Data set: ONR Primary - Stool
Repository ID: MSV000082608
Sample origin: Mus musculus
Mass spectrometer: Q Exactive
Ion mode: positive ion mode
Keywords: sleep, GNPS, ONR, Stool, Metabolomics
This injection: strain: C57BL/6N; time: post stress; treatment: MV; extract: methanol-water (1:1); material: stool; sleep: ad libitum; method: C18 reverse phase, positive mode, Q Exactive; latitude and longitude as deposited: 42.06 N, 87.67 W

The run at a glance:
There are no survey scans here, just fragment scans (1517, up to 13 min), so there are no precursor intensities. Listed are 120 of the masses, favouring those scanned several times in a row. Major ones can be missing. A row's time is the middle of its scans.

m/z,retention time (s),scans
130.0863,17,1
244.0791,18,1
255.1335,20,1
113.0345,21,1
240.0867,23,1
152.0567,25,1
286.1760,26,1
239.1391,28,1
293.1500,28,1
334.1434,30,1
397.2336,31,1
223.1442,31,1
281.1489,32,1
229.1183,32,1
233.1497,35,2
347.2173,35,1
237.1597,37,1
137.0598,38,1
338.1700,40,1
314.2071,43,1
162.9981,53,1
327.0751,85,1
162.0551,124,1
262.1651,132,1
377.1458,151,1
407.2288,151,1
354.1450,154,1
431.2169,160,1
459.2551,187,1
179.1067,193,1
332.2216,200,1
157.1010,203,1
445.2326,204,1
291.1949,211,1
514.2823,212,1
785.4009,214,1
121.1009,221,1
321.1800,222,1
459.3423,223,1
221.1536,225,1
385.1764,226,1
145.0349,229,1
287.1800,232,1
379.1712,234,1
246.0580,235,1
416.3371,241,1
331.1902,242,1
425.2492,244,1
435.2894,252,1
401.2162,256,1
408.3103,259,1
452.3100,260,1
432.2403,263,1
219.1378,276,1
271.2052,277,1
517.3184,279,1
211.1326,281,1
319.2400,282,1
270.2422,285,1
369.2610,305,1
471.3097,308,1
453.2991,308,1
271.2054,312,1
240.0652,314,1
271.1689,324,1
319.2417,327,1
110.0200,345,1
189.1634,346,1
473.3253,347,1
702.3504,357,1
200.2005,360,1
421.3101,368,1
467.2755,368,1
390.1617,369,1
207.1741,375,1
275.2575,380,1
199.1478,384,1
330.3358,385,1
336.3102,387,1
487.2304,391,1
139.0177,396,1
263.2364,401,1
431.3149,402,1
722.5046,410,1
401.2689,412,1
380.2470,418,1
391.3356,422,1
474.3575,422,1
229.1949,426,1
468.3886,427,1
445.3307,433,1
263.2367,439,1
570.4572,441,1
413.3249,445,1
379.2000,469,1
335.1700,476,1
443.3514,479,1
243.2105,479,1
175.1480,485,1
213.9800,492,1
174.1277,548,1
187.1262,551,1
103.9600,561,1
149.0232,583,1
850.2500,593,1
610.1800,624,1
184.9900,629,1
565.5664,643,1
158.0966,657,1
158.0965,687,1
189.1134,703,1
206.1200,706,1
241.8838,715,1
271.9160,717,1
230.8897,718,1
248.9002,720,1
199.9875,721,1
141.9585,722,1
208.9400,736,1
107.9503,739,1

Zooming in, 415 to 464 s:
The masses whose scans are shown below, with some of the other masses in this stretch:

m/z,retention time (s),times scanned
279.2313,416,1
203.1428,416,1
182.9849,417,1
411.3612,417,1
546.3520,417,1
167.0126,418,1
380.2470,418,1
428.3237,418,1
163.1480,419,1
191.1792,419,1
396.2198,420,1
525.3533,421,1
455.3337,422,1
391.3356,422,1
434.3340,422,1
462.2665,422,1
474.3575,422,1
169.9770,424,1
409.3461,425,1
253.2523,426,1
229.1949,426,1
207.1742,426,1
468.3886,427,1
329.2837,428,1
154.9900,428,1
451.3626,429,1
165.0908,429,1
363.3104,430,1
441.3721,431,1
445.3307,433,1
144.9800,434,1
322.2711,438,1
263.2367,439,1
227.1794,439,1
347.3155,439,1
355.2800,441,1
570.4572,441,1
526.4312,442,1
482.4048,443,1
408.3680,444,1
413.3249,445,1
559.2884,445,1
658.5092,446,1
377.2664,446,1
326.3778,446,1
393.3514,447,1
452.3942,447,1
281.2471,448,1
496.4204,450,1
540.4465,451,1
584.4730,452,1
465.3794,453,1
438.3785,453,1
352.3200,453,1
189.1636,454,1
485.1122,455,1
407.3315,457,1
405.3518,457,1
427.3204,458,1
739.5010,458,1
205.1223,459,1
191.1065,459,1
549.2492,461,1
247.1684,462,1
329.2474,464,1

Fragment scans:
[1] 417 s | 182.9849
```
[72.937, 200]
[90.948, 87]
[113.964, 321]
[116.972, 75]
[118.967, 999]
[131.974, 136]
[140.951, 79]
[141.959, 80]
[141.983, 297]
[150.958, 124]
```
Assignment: Reads as inorganic or metal-containing ion. Confidence 0.80.

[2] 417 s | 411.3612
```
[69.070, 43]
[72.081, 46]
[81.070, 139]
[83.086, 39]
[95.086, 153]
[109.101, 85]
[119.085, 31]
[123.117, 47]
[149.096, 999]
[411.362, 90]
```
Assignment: Ion C29H47O+, likely [M+H]+ of C29H46O; structure open. Confidence 0.81.
Peak formulas, by exact mass: 411.362 C29H47O+ (precursor); 149.096 C10H13O+; 123.117 C9H15+; 109.101 C8H13+; 95.086 C7H11+; 81.070 C6H9+; 69.070 C5H9+
Ranked candidates for C29H46O [M+H]+: 13% CC(C)=CCCC(C)CCCC(C)=CCCC1(C)CCc2cc(C)c(C)c(C)c2O1; 7% CC(C)=CCCC(C)=CCCC(C)CCCC1(C)CCc2c(C)cc(C)c(C)c2O1 (in silico); 80% none of these

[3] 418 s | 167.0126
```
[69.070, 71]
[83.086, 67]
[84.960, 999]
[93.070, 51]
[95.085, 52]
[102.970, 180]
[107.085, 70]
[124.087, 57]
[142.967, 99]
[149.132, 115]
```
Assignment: Reads as inorganic or metal-containing ion. A better scan would help confirm this. Confidence 0.78.

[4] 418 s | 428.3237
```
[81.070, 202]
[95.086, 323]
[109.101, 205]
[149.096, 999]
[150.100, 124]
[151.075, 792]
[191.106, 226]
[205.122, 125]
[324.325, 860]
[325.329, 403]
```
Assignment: Ion formula probably C28H43O3+. What was isolated is the M+1 isotope of that ion. Confidence 0.88.

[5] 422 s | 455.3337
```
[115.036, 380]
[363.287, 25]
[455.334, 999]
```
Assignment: Ion C24H48NaO6+, likely [M+Na]+ of C24H48O6; structure open. Confidence 1.00.
Peak formulas, by exact mass: 455.334 C24H48NaO6+ (precursor); 363.287 C21H40NaO3+ (C3H8O3 lost); 115.036 C3H8NaO3+

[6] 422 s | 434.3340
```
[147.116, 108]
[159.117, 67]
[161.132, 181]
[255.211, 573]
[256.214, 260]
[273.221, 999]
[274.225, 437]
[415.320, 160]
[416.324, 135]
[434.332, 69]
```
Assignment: Ion formula probably C27H45O4+. What was isolated is the M+1 isotope of that ion. Confidence 0.75.

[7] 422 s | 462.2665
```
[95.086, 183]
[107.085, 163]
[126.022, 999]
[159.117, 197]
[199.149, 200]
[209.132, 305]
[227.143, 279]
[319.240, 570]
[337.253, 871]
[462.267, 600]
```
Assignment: Ion formula probably C26H40NO4S+. Confidence 0.64.
Peak formulas, by exact mass: 462.267 C26H40NO4S+ (precursor); 337.253 C24H33O+; 227.143 C16H19O+; 209.132 C16H17+; 199.149 C15H19+; 159.117 C12H15+; 126.022 C2H8NO3S+; 107.085 C8H11+; 95.086 C7H11+

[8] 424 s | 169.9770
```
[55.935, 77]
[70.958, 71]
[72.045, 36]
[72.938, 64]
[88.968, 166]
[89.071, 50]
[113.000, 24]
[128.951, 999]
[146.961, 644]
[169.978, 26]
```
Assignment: Reads as inorganic or metal-containing ion. Confidence 0.80.

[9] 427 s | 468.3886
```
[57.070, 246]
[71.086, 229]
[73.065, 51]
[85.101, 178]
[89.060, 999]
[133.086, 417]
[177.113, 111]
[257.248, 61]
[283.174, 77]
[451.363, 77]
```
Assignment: Tentatively Hexaethylene glycol monododecyl ether, CCCCCCCCCCCCOCCOCCOCCOCCOCCOCCO or a related isomer (C24H50O7, [M+NH4]+). Confidence 0.57. Likely class: Organooxygen compounds.
Peak formulas, by exact mass: 451.363 C24H51O7+ (NH3 lost); 283.174 C12H27O7+; 257.248 C16H33O2+; 85.101 C6H13+; 73.065 C4H9O+; 71.086 C5H11+; 57.070 C4H9+

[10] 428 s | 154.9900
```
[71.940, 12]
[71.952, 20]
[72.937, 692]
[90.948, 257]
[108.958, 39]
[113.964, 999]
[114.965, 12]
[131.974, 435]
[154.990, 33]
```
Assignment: Reads as inorganic or metal-containing ion. Confidence 0.80.

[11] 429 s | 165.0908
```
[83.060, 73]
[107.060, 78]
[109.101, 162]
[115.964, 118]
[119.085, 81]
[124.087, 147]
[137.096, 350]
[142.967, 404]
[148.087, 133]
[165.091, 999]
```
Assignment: Composition C10H13O2+; not identified further.

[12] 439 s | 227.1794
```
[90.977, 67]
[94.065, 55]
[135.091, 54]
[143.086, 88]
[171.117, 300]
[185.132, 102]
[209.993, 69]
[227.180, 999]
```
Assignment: Ion formula probably C17H23+. Confidence 0.81.
Peak formulas, by exact mass: 227.180 C17H23+ (precursor); 185.132 C14H17+ (C3H6 lost); 171.117 C13H15+ (C4H8 lost); 143.086 C11H11+ (C6H12 lost)

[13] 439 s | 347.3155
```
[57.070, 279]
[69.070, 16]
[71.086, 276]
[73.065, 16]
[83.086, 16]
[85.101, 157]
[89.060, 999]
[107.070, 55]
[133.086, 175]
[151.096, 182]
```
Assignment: Tentatively 2-[2-(2-tetradecoxyethoxy)ethoxy]ethanol, CCCCCCCCCCCCCCOCCOCCOCCO or a related isomer (C20H42O4, [M+H]+). Confidence 0.53. Likely class: Organooxygen compounds.
Peak formulas, by exact mass: 151.096 C6H15O4+; 107.070 C4H11O3+; 85.101 C6H13+; 71.086 C5H11+; 57.070 C4H9+
Ranked candidates for C20H42O4 [M+H]+: 41% 2-[2-(2-tetradecoxyethoxy)ethoxy]ethanol, CCCCCCCCCCCCCCOCCOCCOCCO; 59% none of these

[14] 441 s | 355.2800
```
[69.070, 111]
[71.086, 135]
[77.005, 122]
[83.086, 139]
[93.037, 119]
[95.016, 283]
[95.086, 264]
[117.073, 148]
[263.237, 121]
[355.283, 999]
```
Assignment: Fragments with one fitting formula: 95.086 C7H11+, 83.086 C6H11+, 71.086 C5H11+, 69.070 C5H9+. No confident formula. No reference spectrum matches.

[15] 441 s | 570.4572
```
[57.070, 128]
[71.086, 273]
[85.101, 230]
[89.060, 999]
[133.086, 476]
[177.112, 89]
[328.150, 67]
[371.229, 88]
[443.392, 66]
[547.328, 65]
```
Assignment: Tentatively CCCCCCCCCCCCCOCCOCCOCCOCCOCCOCCOCCOCCO or a related isomer (C29H60O9, [M+NH4]+). Confidence 0.54. Likely class: Organooxygen compounds.
Peak formulas, by exact mass: 371.229 C16H35O9+; 177.112 C8H17O4+; 133.086 C6H13O3+; 89.060 C4H9O2+; 85.101 C6H13+; 71.086 C5H11+; 57.070 C4H9+

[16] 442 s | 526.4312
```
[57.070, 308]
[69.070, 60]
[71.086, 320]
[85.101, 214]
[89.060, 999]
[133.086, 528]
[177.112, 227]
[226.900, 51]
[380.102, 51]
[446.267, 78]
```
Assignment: Tentatively CCCCCCCCCCCCCOCCOCCOCCOCCOCCOCCOCCO or a related isomer (C27H56O8, [M+NH4]+). Confidence 0.69.
Peak formulas, by exact mass: 85.101 C6H13+; 71.086 C5H11+; 69.070 C5H9+; 57.070 C4H9+

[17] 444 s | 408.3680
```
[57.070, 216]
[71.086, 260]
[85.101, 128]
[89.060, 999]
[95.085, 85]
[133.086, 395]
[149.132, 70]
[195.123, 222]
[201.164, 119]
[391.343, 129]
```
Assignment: Tentatively 2-[2-[2-(2-tetradecoxyethoxy)ethoxy]ethoxy]ethanol, CCCCCCCCCCCCCCOCCOCCOCCOCCO or a related isomer (C22H46O5, [M+NH4]+). Confidence 0.65.
Peak formulas, by exact mass: 391.343 C22H47O5+ (NH3 lost); 201.164 C15H21+; 195.123 C8H19O5+; 149.132 C11H17+; 95.085 C7H11+; 85.101 C6H13+; 71.086 C5H11+; 57.070 C4H9+

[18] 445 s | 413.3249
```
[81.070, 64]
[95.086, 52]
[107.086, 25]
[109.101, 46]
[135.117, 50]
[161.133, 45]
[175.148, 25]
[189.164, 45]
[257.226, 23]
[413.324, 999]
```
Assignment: Comes out with scan 17, and together they fit one molecule, C22H46O5, as [M+NH4]+ there and [M+Na]+ here. Tentatively 2-[2-[2-(2-tetradecoxyethoxy)ethoxy]ethoxy]ethanol, CCCCCCCCCCCCCCOCCOCCOCCOCCO or a related isomer (C22H46O5, [M+Na]+). This ion alone may not settle the call. Confidence 0.56.
Peak formulas, by exact mass: 413.324 C22H46NaO5+ (precursor); 257.226 C19H29+; 189.164 C14H21+; 175.148 C13H19+; 161.133 C12H17+; 135.117 C10H15+; 109.101 C8H13+; 107.086 C8H11+; 95.086 C7H11+; 81.070 C6H9+

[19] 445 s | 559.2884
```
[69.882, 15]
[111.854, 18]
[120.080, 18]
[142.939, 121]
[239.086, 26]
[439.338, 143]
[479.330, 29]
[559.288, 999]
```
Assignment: Neutral losses: SO3 to 479.330. Fragments with one fitting formula: 120.080 C8H10N+. No confident formula. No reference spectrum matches.

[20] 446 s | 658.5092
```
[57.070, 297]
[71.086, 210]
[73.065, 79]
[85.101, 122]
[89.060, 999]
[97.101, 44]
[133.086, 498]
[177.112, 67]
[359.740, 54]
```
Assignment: Tentatively C13-Alcohol-10-ethoxylate, CCCCCCCCCCCCCOCCOCCOCCOCCOCCOCCOCCOCCOCCOCCO or a related isomer (C33H68O11, [M+NH4]+). Confidence 0.52.
Peak formulas, by exact mass: 177.112 C8H17O4+; 133.086 C6H13O3+; 97.101 C7H13+; 89.060 C4H9O2+; 85.101 C6H13+; 73.065 C4H9O+; 71.086 C5H11+; 57.070 C4H9+
Ranked candidates for C33H68O11 [M+NH4]+: 38% C13-Alcohol-10-ethoxylate, CCCCCCCCCCCCCOCCOCCOCCOCCOCCOCCOCCOCCOCCOCCO; 4% CC(C)CCCCCCCCCCOCCOCCOCCOCCOCCOCCOCCOCCOCCOCCO; 58% none of these

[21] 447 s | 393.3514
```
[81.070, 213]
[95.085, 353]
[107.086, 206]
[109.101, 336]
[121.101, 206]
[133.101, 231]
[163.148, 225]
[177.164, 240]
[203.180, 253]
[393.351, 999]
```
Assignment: Ion formula probably C29H45+. Confidence 0.86.
Peak formulas, by exact mass: 393.351 C29H45+ (precursor); 203.180 C15H23+; 177.164 C13H21+; 163.148 C12H19+; 133.101 C10H13+; 121.101 C9H13+; 109.101 C8H13+; 107.086 C8H11+; 95.085 C7H11+; 81.070 C6H9+

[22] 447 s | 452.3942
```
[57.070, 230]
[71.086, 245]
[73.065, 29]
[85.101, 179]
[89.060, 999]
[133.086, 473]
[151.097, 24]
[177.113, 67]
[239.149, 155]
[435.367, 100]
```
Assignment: Tentatively CCCCCCCCCCCCCCOCCOCCOCCOCCOCCO or a related isomer (C24H50O6, [M+NH4]+). Confidence 0.55.
Peak formulas, by exact mass: 435.367 C24H51O6+ (NH3 lost); 239.149 C10H23O6+; 85.101 C6H13+; 71.086 C5H11+; 57.070 C4H9+

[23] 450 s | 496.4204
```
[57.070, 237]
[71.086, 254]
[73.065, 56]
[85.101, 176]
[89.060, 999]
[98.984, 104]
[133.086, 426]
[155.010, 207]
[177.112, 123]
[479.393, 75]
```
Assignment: Tentatively 3,6,9,12,15,18-Hexaoxadotriacontan-1-ol, CCCCCCCCCCCCCCOCCOCCOCCOCCOCCOCCO or a related isomer (C26H54O7, [M+NH4]+). Confidence 0.57. Likely class: Organooxygen compounds.
Peak formulas, by exact mass: 479.393 C26H55O7+ (NH3 lost); 85.101 C6H13+; 73.065 C4H9O+; 71.086 C5H11+; 57.070 C4H9+

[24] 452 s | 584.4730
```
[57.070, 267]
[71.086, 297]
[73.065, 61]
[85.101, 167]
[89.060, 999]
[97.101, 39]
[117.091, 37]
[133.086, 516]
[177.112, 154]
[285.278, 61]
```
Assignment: Tentatively CCCCCCCCCCCCCCOCCOCCOCCOCCOCCOCCOCCOCCO or a related isomer (C30H62O9, [M+NH4]+). Confidence 0.61.
Peak formulas, by exact mass: 285.278 C18H37O2+; 177.112 C8H17O4+; 133.086 C6H13O3+; 89.060 C4H9O2+; 85.101 C6H13+; 73.065 C4H9O+; 71.086 C5H11+; 57.070 C4H9+

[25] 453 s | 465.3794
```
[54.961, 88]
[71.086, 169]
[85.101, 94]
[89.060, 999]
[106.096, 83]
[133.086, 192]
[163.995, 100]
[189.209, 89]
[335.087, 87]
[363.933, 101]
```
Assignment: Ion C25H53O7+, likely [M+H]+ of C25H52O7; structure open. A better scan would help confirm this. Confidence 0.78.
Peak formulas, by exact mass: 85.101 C6H13+; 71.086 C5H11+
Ranked candidates for C25H52O7 [M+H]+: 28% CCCCCCCCCCCCCOCCOCCOCCOCCOCCOCCO; 9% CC(C)CCCCCCCCCCOCCOCCOCCOCCOCCOCCO; 63% none of these

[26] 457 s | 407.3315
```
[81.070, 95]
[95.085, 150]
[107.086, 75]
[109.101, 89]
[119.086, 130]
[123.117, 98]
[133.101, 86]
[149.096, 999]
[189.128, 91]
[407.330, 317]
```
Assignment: Ion formula probably C29H43O+. A better scan would help confirm this. Confidence 0.62.
Peak formulas, by exact mass: 407.330 C29H43O+ (precursor); 189.128 C13H17O+; 149.096 C10H13O+; 133.101 C10H13+; 123.117 C9H15+; 119.086 C9H11+; 109.101 C8H13+; 107.086 C8H11+; 95.085 C7H11+; 81.070 C6H9+

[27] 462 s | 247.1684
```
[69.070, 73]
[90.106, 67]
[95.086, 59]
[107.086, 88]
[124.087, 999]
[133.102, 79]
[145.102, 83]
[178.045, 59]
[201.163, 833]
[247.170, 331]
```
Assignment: Ion formula probably C16H23O2+.

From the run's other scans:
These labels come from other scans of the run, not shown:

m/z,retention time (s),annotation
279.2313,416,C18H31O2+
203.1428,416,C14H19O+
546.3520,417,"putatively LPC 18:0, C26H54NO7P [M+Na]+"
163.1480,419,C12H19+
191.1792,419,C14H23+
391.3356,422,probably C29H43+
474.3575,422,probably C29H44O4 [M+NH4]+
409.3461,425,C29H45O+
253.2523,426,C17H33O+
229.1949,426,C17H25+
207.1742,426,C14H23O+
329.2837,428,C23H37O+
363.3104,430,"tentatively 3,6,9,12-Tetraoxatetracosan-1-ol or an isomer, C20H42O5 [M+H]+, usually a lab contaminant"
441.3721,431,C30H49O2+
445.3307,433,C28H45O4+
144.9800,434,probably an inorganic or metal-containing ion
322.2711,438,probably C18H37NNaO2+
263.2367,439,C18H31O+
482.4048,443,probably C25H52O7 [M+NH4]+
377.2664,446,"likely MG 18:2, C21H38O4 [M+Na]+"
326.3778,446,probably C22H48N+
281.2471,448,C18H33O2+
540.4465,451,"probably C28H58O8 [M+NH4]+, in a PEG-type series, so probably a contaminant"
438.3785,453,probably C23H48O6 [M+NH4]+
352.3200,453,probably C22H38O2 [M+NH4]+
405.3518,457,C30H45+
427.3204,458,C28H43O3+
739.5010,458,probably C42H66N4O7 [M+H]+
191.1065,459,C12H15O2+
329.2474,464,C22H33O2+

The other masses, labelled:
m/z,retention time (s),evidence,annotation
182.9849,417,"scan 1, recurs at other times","probably an inorganic or metal-containing ion (perhaps background, or a peak's tail)"
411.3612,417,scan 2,probably C29H46O [M+H]+
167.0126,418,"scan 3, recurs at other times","probably an inorganic or metal-containing ion (perhaps background, or a peak's tail)"
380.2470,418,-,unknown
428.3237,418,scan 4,perhaps an isotope peak of C28H43O3+
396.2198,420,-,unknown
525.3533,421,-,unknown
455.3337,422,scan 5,probably C24H48O6 [M+Na]+
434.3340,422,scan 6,perhaps an isotope peak of C27H45O4+
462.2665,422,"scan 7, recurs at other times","tentatively C26H40NO4S+ (perhaps background, or a peak's tail)"
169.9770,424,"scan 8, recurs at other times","probably an inorganic or metal-containing ion (perhaps background, or a peak's tail)"
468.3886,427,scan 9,"tentatively Hexaethylene glycol monododecyl ether or an isomer, C24H50O7 [M+NH4]+, usually a lab contaminant"
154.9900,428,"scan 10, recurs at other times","probably an inorganic or metal-containing ion (perhaps background, or a peak's tail)"
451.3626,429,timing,"probably [M+H]+ of the molecule that gives 468.3886 (tentatively Hexaethylene glycol monododecyl ether or an isomer), usually a lab contaminant"
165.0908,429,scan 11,probably C10H13O2+
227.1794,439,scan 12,tentatively C17H23+
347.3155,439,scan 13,"tentatively 2-[2-(2-tetradecoxyethoxy)ethoxy]ethanol or an isomer, C20H42O4 [M+H]+, usually a lab contaminant"
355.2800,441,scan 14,unknown
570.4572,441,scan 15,"tentatively CCCCCCCCCCCCCOCCOCCOCCOCCOCCOCCOCCOCCO or an isomer, C29H60O9 [M+NH4]+, usually a lab contaminant"
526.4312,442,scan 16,"tentatively CCCCCCCCCCCCCOCCOCCOCCOCCOCCOCCOCCO or an isomer, C27H56O8 [M+NH4]+, usually a lab contaminant"
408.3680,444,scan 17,"tentatively 2-[2-[2-(2-tetradecoxyethoxy)ethoxy]ethoxy]ethanol or an isomer, C22H46O5 [M+NH4]+, usually a lab contaminant"
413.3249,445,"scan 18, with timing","probably [M+Na]+ of the molecule that gives 408.3680 (C22H46O5), usually a lab contaminant"
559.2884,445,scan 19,unknown
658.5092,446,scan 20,"tentatively C13-Alcohol-10-ethoxylate or an isomer, C33H68O11 [M+NH4]+, usually a lab contaminant"
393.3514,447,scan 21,tentatively C29H45+
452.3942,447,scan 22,"tentatively CCCCCCCCCCCCCCOCCOCCOCCOCCOCCO or an isomer, C24H50O6 [M+NH4]+, usually a lab contaminant"
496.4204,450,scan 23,"tentatively 3,6,9,12,15,18-Hexaoxadotriacontan-1-ol or an isomer, C26H54O7 [M+NH4]+, usually a lab contaminant"
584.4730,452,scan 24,"tentatively CCCCCCCCCCCCCCOCCOCCOCCOCCOCCOCCOCCOCCO or an isomer, C30H62O9 [M+NH4]+, usually a lab contaminant"
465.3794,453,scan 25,probably C25H52O7 [M+H]+
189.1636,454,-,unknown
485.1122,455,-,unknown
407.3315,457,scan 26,tentatively C29H43O+
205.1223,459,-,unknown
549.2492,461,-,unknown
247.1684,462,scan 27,tentatively C16H23O2+

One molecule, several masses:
- At 427 s, 2 masses probably come from one molecule, tentatively Hexaethylene glycol monododecyl ether or an isomer (C24H50O7), usually a lab contaminant: 468.3886 [M+NH4]+ and 451.3626 [M+H]+.
- At 444 s, 2 masses probably come from one molecule, tentatively 2-[2-[2-(2-tetradecoxyethoxy)ethoxy]ethoxy]ethanol or an isomer (C22H46O5), usually a lab contaminant: 408.3680 [M+NH4]+ and 413.3249 [M+Na]+.